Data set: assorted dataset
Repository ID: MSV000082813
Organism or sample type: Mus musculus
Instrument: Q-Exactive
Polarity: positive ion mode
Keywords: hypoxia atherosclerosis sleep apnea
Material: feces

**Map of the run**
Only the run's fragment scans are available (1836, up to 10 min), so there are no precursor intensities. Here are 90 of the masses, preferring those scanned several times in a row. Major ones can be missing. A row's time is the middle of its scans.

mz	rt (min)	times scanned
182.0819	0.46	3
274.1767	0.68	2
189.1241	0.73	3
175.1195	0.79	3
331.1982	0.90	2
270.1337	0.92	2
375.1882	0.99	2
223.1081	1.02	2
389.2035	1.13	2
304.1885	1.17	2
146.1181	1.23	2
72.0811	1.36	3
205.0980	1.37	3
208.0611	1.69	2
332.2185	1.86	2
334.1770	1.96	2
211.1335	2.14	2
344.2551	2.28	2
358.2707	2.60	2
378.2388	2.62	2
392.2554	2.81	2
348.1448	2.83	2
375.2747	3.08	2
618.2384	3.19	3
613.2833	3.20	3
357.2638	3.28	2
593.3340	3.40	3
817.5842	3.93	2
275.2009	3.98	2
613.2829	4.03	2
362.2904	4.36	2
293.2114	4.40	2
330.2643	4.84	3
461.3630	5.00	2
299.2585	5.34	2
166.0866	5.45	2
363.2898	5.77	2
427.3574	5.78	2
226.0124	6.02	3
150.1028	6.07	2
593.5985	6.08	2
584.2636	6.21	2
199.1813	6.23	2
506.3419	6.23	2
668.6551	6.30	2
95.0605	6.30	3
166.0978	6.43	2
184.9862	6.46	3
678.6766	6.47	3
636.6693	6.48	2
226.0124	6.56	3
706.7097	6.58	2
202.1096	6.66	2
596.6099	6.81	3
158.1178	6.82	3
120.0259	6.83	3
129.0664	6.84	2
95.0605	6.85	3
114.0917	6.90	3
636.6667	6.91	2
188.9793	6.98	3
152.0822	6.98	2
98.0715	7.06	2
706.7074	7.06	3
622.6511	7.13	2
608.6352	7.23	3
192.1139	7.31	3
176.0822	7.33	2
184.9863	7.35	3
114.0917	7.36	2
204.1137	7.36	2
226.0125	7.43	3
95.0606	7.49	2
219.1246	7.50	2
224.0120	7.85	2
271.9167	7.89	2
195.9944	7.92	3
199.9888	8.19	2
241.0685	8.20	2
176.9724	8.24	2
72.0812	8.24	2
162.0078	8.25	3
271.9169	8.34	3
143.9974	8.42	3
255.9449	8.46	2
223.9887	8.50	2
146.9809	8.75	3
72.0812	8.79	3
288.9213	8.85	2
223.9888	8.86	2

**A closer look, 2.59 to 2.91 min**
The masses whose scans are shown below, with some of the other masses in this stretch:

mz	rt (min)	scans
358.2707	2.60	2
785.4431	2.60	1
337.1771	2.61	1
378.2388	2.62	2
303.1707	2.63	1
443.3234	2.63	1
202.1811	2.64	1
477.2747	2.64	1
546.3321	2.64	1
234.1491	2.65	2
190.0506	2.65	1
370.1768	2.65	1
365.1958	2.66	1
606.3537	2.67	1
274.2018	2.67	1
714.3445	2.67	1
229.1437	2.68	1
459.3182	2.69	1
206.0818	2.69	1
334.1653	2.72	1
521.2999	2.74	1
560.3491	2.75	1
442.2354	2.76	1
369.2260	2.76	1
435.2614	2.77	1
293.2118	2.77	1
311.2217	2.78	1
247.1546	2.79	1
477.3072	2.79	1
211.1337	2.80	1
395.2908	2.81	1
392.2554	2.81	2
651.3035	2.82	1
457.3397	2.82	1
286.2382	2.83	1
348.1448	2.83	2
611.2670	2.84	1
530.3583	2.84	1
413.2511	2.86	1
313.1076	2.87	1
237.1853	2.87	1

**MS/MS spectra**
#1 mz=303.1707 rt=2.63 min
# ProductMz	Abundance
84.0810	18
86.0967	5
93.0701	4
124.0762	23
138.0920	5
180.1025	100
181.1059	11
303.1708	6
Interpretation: Tentative composition C17H23N2O3+.
Annotated peaks: 303.1708: C17H23N2O3+ precursor; 180.1025: C10H14NO2+; 138.0920: C8H12NO+; 124.0762: C7H10NO+; 93.0701: C7H9+; 86.0967: C5H12N+; 84.0810: C5H10N+

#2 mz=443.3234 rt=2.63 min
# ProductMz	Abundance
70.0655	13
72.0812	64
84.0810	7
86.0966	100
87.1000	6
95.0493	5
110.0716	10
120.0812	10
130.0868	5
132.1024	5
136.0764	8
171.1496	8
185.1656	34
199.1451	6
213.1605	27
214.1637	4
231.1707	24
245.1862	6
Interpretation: Likely formula C22H42N4O5 ([M+H]+, ion C22H43N4O5+).
Annotated peaks: 245.1862: C12H25N2O3+; 231.1707: C11H23N2O3+; 213.1605: C11H21N2O2+; 199.1451: C10H19N2O2+; 185.1656: C10H21N2O+; 171.1496: C9H19N2O+; 136.0764: C8H10NO+; 132.1024: C6H14NO2+; 130.0868: C6H12NO2+; 120.0812: C8H10N+; 110.0716: C5H8N3+; 95.0493: C6H7O+; 86.0966: C5H12N+; 84.0810: C5H10N+; 72.0812: C4H10N+; 70.0655: C4H8N+

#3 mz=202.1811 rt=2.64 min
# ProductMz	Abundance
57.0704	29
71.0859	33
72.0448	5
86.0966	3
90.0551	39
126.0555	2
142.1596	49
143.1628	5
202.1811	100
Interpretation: Likely formula C11H23NO2 ([M+H]+, ion C11H24NO2+). Likely class: Carboxylic acids and derivatives.
Annotated peaks: 202.1811: C11H24NO2+ precursor; 142.1596: C9H20N+ loss of C2H4O2; 90.0551: C3H8NO2+; 86.0966: C5H12N+; 72.0448: C3H6NO+; 71.0859: C5H11+; 57.0704: C4H9+

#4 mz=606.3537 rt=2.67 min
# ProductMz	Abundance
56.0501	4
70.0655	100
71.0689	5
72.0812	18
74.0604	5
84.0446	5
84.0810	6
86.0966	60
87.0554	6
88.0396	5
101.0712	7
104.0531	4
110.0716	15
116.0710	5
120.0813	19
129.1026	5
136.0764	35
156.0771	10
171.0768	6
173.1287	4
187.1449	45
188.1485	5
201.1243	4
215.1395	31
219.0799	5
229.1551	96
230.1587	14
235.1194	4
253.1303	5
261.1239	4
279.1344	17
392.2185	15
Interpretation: Likely formula C30H47N5O8 ([M+H]+, ion C30H48N5O8+).
Annotated peaks: 392.2185: C20H30N3O5+; 279.1344: C14H19N2O4+; 261.1239: C14H17N2O3+; 253.1303: C11H17N4O3+; 235.1194: C11H15N4O2+; 229.1551: C11H21N2O3+; 215.1395: C10H19N2O3+; 201.1243: C9H17N2O3+; 187.1449: C9H19N2O2+; 173.1287: C8H17N2O2+; 171.0768: C7H11N2O3+; 156.0771: C6H10N3O2+; 136.0764: C8H10NO+; 129.1026: C6H13N2O+; 120.0813: C8H10N+; 116.0710: C5H10NO2+; 110.0716: C5H8N3+; 101.0712: C4H9N2O+; 88.0396: C3H6NO2+; 87.0554: C3H7N2O+; 86.0966: C5H12N+; 84.0810: C5H10N+; 84.0446: C4H6NO+; 74.0604: C3H8NO+; 72.0812: C4H10N+; 70.0655: C4H8N+; 56.0501: C3H6N+

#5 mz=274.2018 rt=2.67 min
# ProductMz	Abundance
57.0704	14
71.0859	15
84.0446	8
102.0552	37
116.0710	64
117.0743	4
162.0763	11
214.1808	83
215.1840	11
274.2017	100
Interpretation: Likely formula C14H27NO4 ([M+H]+, ion C14H28NO4+).
Annotated peaks: 274.2017: C14H28NO4+ precursor; 214.1808: C12H24NO2+ loss of C2H4O2; 162.0763: C6H12NO4+; 116.0710: C5H10NO2+; 102.0552: C4H8NO2+; 84.0446: C4H6NO+; 71.0859: C5H11+; 57.0704: C4H9+

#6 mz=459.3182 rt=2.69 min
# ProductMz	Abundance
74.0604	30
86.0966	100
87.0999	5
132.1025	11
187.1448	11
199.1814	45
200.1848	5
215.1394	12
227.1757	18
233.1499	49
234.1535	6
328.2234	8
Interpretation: Likely formula C22H42N4O6 ([M+H]+, ion C22H43N4O6+). Likely class: Polypeptides.
Annotated peaks: 328.2234: C16H30N3O4+; 233.1499: C10H21N2O4+; 227.1757: C12H23N2O2+; 215.1394: C10H19N2O3+; 199.1814: C11H23N2O+; 187.1448: C9H19N2O2+; 132.1025: C6H14NO2+; 86.0966: C5H12N+; 74.0604: C3H8NO+

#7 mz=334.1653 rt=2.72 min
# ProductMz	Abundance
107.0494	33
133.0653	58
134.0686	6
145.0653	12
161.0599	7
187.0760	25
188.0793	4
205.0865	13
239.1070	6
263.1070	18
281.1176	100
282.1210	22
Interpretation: Likely formula C18H20O5 ([M+NH4]+, ion C18H24NO5+).
Annotated peaks: 281.1176: C18H17O3+ loss of 2 H2O + NH3; 263.1070: C18H15O2+; 239.1070: C16H15O2+; 205.0865: C12H13O3+; 187.0760: C12H11O2+; 161.0599: C10H9O2+; 145.0653: C10H9O+; 133.0653: C9H9O+; 107.0494: C7H7O+

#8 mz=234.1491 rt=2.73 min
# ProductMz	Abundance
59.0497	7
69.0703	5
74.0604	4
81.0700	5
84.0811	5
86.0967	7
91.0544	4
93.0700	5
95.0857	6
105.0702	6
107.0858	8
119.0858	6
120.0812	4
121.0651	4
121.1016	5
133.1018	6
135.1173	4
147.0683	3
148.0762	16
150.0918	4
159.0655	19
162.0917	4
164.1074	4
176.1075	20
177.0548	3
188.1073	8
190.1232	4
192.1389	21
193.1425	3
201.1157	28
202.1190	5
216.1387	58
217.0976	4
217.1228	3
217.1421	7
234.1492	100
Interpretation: Ion formula C14H20NO2+; adduct and structure open.
Annotated peaks: 234.1492: C14H20NO2+ precursor; 217.1228: C14H17O2+ loss of NH3; 216.1387: C14H18NO+ loss of H2O; 201.1157: C13H15NO+•; 192.1389: C12H18NO+ loss of C2H2O; 190.1232: C12H16NO+ loss of C2H4O; 188.1073: C12H14NO+ loss of C2H6O; 176.1075: C11H14NO+ loss of C3H6O; 164.1074: C10H14NO+ loss of C4H6O; 162.0917: C10H12NO+ loss of C4H8O; 150.0918: C9H12NO+ loss of C5H8O; 148.0762: C9H10NO+ loss of C5H10O; 135.1173: C10H15+ loss of C4H5NO2; 133.1018: C10H13+; 121.1016: C9H13+; 121.0651: C8H9O+; 120.0812: C8H10N+; 119.0858: C9H11+; 107.0858: C8H11+; 105.0702: C8H9+; 95.0857: C7H11+; 93.0700: C7H9+; 91.0544: C7H7+; 86.0967: C5H12N+; 84.0811: C5H10N+; 81.0700: C6H9+; 74.0604: C3H8NO+; 69.0703: C5H9+; 59.0497: C3H7O+

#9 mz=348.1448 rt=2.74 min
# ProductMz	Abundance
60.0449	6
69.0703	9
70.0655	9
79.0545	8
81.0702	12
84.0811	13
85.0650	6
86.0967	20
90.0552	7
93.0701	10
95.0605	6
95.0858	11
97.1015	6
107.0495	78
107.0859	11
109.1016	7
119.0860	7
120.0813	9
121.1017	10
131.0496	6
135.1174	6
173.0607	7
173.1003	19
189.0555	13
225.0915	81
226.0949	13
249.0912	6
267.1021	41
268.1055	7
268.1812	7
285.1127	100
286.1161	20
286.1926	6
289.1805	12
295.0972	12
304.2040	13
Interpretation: Ion formula C18H22NO6+; adduct and structure open.
Annotated peaks: 295.0972: C18H15O4+ loss of 2 H2O + NH3; 285.1127: C17H17O4+ loss of CH5NO2; 267.1021: C17H15O3+; 249.0912: C17H13O2+; 225.0915: C15H13O2+; 189.0555: C11H9O3+; 173.0607: C11H9O2+; 135.1174: C10H15+; 131.0496: C9H7O+; 121.1017: C9H13+; 119.0860: C9H11+; 109.1016: C8H13+; 107.0859: C8H11+; 107.0495: C7H7O+; 97.1015: C7H13+; 95.0858: C7H11+; 93.0701: C7H9+; 85.0650: C5H9O+; 81.0702: C6H9+; 79.0545: C6H7+; 69.0703: C5H9+

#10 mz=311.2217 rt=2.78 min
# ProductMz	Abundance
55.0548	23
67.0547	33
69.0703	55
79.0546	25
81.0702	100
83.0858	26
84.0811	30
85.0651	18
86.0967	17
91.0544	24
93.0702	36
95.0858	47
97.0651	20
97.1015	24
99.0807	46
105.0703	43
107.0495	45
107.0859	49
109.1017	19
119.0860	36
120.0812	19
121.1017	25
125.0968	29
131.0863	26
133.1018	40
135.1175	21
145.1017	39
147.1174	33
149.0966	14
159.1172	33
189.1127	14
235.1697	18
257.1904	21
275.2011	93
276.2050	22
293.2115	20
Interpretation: Formula only (level 4): ion C18H31O4+; adduct uncertain.
Annotated peaks: 293.2115: C18H29O3+ loss of H2O; 275.2011: C18H27O2+ loss of 2 H2O; 257.1904: C18H25O+ loss of 3 H2O; 235.1697: C15H23O2+ loss of C3H8O2; 189.1127: C9H17O4+; 159.1172: C12H15+; 149.0966: C10H13O+; 147.1174: C11H15+; 145.1017: C11H13+; 135.1175: C10H15+; 133.1018: C10H13+; 131.0863: C10H11+; 125.0968: C8H13O+; 121.1017: C9H13+; 119.0860: C9H11+; 109.1017: C8H13+; 107.0859: C8H11+; 107.0495: C7H7O+; 105.0703: C8H9+; 99.0807: C6H11O+; 97.1015: C7H13+; 97.0651: C6H9O+; 95.0858: C7H11+; 93.0702: C7H9+; 91.0544: C7H7+; 85.0651: C5H9O+; 83.0858: C6H11+; 81.0702: C6H9+; 79.0546: C6H7+; 69.0703: C5H9+; 67.0547: C5H7+; 55.0548: C4H7+

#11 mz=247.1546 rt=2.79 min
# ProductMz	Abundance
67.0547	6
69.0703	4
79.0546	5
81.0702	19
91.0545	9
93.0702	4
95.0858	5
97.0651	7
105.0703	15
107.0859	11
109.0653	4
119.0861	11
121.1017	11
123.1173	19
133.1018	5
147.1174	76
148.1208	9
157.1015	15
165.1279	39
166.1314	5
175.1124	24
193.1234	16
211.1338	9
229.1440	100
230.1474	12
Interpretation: Likely formula C12H22O5 ([M+H]+, ion C12H23O5+).
Annotated peaks: 229.1440: C12H21O4+ loss of H2O; 211.1338: C12H19O3+ loss of 2 H2O; 193.1234: C12H17O2+ loss of 3 H2O; 175.1124: C12H15O+; 165.1279: C11H17O+; 157.1015: C12H13+; 147.1174: C11H15+; 133.1018: C10H13+; 123.1173: C9H15+; 121.1017: C9H13+; 119.0861: C9H11+; 109.0653: C7H9O+; 107.0859: C8H11+; 105.0703: C8H9+; 97.0651: C6H9O+; 95.0858: C7H11+; 93.0702: C7H9+; 91.0545: C7H7+; 81.0702: C6H9+; 79.0546: C6H7+; 69.0703: C5H9+; 67.0547: C5H7+

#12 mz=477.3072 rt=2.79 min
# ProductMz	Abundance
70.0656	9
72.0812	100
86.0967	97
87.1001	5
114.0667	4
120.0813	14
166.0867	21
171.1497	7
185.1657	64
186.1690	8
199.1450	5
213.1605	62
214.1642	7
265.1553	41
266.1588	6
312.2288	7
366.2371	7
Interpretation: Likely formula C25H40N4O5 ([M+H]+, ion C25H41N4O5+). Likely class: Polypeptides.
Possible structures for C25H40N4O5 [M+H]+ (probability): CCC(C)C(N)C(=O)NC(C(=O)NC(C(=O)NC(Cc1ccccc1)C(=O)O)C(C)C)C(C)C (in silico), p=0.19; CC(C)CC(N)C(=O)NC(C(=O)NC(C(=O)NC(Cc1ccccc1)C(=O)O)C(C)C)C(C)C (in silico), p=0.03; something else, p=0.78
Annotated peaks: 312.2288: C16H30N3O3+; 265.1553: C14H21N2O3+; 213.1605: C11H21N2O2+; 199.1450: C10H19N2O2+; 185.1657: C10H21N2O+; 171.1497: C9H19N2O+; 166.0867: C9H12NO2+; 120.0813: C8H10N+; 114.0667: C4H8N3O+; 86.0967: C5H12N+; 72.0812: C4H10N+; 70.0656: C4H8N+

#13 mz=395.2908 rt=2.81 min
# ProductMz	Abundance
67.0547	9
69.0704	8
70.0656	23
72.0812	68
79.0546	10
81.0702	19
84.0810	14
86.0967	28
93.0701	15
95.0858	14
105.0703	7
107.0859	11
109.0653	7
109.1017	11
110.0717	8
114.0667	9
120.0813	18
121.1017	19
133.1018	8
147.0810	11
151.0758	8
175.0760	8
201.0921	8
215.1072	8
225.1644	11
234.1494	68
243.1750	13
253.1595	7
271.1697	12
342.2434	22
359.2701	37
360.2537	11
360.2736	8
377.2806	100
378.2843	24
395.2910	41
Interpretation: Likely formula C22H38N2O4 ([M+H]+, ion C22H39N2O4+).
Annotated peaks: 395.2910: C22H39N2O4+ precursor; 377.2806: C22H37N2O3+ loss of H2O; 360.2537: C22H34NO3+ loss of H2O + NH3; 359.2701: C22H35N2O2+ loss of 2 H2O; 342.2434: C22H32NO2+ loss of 2 H2O + NH3; 234.1494: C14H20NO2+; 215.1072: C14H15O2+; 201.0921: C13H13O2+; 175.0760: C11H11O2+; 151.0758: C9H11O2+; 147.0810: C10H11O+; 133.1018: C10H13+; 121.1017: C9H13+; 120.0813: C8H10N+; 109.1017: C8H13+; 109.0653: C7H9O+; 107.0859: C8H11+; 105.0703: C8H9+; 95.0858: C7H11+; 93.0701: C7H9+; 86.0967: C5H12N+; 84.0810: C5H10N+; 81.0702: C6H9+; 79.0546: C6H7+; 72.0812: C4H10N+; 70.0656: C4H8N+; 69.0704: C5H9+; 67.0547: C5H7+

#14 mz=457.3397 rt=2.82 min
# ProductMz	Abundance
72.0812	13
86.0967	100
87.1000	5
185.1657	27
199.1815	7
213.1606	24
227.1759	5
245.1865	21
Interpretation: Ion formula C23H45N4O5+; adduct and structure open.
Annotated peaks: 245.1865: C12H25N2O3+; 227.1759: C12H23N2O2+; 213.1606: C11H21N2O2+; 199.1815: C11H23N2O+; 185.1657: C10H21N2O+; 86.0967: C5H12N+; 72.0812: C4H10N+

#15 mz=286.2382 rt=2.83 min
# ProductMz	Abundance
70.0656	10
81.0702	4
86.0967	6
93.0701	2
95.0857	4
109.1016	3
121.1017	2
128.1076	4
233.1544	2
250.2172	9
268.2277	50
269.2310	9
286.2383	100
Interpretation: Likely formula C16H31NO3 ([M+H]+, ion C16H32NO3+).
Possible structures for C16H31NO3 [M+H]+ (probability): CC1NC(CCCCCCCCCC(=O)O)CCC1O (in silico), p=0.13; something else, p=0.87
Annotated peaks: 286.2383: C16H32NO3+ precursor; 268.2277: C16H30NO2+ loss of H2O; 250.2172: C16H28NO+ loss of 2 H2O; 128.1076: C7H14NO+; 121.1017: C9H13+; 109.1016: C8H13+; 95.0857: C7H11+; 93.0701: C7H9+; 86.0967: C5H12N+; 81.0702: C6H9+; 70.0656: C4H8N+

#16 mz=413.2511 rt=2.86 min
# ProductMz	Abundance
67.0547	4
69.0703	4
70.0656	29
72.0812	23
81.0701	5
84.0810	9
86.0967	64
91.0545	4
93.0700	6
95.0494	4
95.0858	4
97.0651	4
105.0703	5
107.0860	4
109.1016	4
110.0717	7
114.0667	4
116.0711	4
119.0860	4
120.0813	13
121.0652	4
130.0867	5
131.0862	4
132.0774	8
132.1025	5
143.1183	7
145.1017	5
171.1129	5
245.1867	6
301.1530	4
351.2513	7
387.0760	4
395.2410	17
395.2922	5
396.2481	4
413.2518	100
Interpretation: Ion C18H33N6O5+; neutral C18H32N6O5, RDBE 6; structure open.
Annotated peaks: 413.2518: C18H33N6O5+ precursor; 395.2410: C18H31N6O4+ loss of H2O; 351.2513: C17H31N6O2+ loss of CH2O3; 245.1867: C12H25N2O3+; 171.1129: C8H15N2O2+; 145.1017: C11H13+; 143.1183: C7H15N2O+; 132.1025: C6H14NO2+; 132.0774: C4H10N3O2+; 131.0862: C10H11+; 130.0867: C6H12NO2+; 121.0652: C8H9O+; 120.0813: C8H10N+; 119.0860: C9H11+; 116.0711: C5H10NO2+; 114.0667: C4H8N3O+; 110.0717: C5H8N3+; 109.1016: C8H13+; 107.0860: C8H11+; 105.0703: C8H9+; 97.0651: C6H9O+; 95.0858: C7H11+; 95.0494: C6H7O+; 93.0700: C7H9+; 91.0545: C7H7+; 86.0967: C5H12N+; 84.0810: C5H10N+; 81.0701: C6H9+; 72.0812: C4H10N+; 70.0656: C4H8N+; 69.0703: C5H9+; 67.0547: C5H7+

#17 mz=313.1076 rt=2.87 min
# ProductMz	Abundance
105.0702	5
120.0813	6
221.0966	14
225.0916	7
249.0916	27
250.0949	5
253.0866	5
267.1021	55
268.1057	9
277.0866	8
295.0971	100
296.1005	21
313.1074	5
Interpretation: Likely formula C18H16O5 ([M+H]+, ion C18H17O5+).
Annotated peaks: 313.1074: C18H17O5+ precursor; 295.0971: C18H15O4+ loss of H2O; 277.0866: C18H13O3+ loss of 2 H2O; 267.1021: C17H15O3+ loss of CH2O2; 253.0866: C16H13O3+ loss of C2H4O2; 249.0916: C17H13O2+ loss of CH2O2 + H2O; 225.0916: C15H13O2+ loss of C3H4O3; 221.0966: C16H13O+ loss of C2H4O4; 105.0702: C8H9+

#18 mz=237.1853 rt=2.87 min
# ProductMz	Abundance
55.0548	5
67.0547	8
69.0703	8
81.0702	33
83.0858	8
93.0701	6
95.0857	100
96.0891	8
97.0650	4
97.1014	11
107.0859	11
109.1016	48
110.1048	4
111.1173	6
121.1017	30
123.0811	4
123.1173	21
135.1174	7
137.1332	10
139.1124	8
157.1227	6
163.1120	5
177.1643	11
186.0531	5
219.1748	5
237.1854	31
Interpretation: Likely formula C15H24O2 ([M+H]+, ion C15H25O2+).
Annotated peaks: 237.1854: C15H25O2+ precursor; 219.1748: C15H23O+ loss of H2O; 177.1643: C13H21+ loss of C2H4O2; 163.1120: C11H15O+ loss of C4H10O; 157.1227: C9H17O2+ loss of C6H8; 139.1124: C9H15O+ loss of C6H10O; 137.1332: C10H17+; 135.1174: C10H15+; 123.1173: C9H15+; 123.0811: C8H11O+; 121.1017: C9H13+; 111.1173: C8H15+; 109.1016: C8H13+; 107.0859: C8H11+; 97.1014: C7H13+; 97.0650: C6H9O+; 95.0857: C7H11+; 93.0701: C7H9+; 83.0858: C6H11+; 81.0702: C6H9+; 69.0703: C5H9+; 67.0547: C5H7+; 55.0548: C4H7+

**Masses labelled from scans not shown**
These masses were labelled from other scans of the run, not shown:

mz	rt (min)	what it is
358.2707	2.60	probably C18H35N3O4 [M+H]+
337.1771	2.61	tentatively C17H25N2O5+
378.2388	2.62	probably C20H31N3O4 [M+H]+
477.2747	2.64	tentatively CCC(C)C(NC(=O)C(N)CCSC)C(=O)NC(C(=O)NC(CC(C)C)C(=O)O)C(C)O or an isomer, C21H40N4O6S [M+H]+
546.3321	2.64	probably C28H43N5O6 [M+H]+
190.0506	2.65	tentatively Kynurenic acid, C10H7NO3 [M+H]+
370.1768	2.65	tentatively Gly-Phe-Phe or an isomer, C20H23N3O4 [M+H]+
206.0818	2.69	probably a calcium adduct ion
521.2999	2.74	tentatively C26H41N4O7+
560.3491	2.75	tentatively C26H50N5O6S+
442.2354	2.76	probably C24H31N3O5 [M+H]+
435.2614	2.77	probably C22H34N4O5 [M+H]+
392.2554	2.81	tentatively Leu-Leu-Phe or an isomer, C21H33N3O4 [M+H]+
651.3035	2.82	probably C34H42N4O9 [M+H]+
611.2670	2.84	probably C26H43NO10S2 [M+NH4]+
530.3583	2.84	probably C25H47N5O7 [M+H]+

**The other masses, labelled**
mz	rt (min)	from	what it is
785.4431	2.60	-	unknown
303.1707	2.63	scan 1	tentatively C17H23N2O3+
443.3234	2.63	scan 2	probably C22H42N4O5 [M+H]+
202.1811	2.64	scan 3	probably C11H23NO2 [M+H]+
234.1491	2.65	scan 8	C14H20NO2+
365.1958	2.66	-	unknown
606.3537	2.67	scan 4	probably C30H47N5O8 [M+H]+
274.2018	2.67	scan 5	probably C14H27NO4 [M+H]+
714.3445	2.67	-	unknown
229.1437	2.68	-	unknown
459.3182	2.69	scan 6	probably C22H42N4O6 [M+H]+
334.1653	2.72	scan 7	probably C18H20O5 [M+NH4]+
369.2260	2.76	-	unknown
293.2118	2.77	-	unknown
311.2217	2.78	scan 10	C18H31O4+
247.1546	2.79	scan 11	probably C12H22O5 [M+H]+
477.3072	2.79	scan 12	probably C25H40N4O5 [M+H]+
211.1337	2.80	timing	probably [M+H-2H2O]+ of the molecule that gives 247.1546 (C12H22O5)
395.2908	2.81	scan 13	probably C22H38N2O4 [M+H]+
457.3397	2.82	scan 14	C23H45N4O5+
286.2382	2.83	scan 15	probably C16H31NO3 [M+H]+
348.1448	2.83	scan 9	C18H22NO6+
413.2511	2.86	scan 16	C18H33N6O5+
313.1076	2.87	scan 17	probably C18H16O5 [M+H]+
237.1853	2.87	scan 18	probably C15H24O2 [M+H]+

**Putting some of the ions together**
- At 2.79 min, 2 masses probably come from one molecule, C12H22O5: 247.1546 [M+H]+ and 211.1337 [M+H-2H2O]+.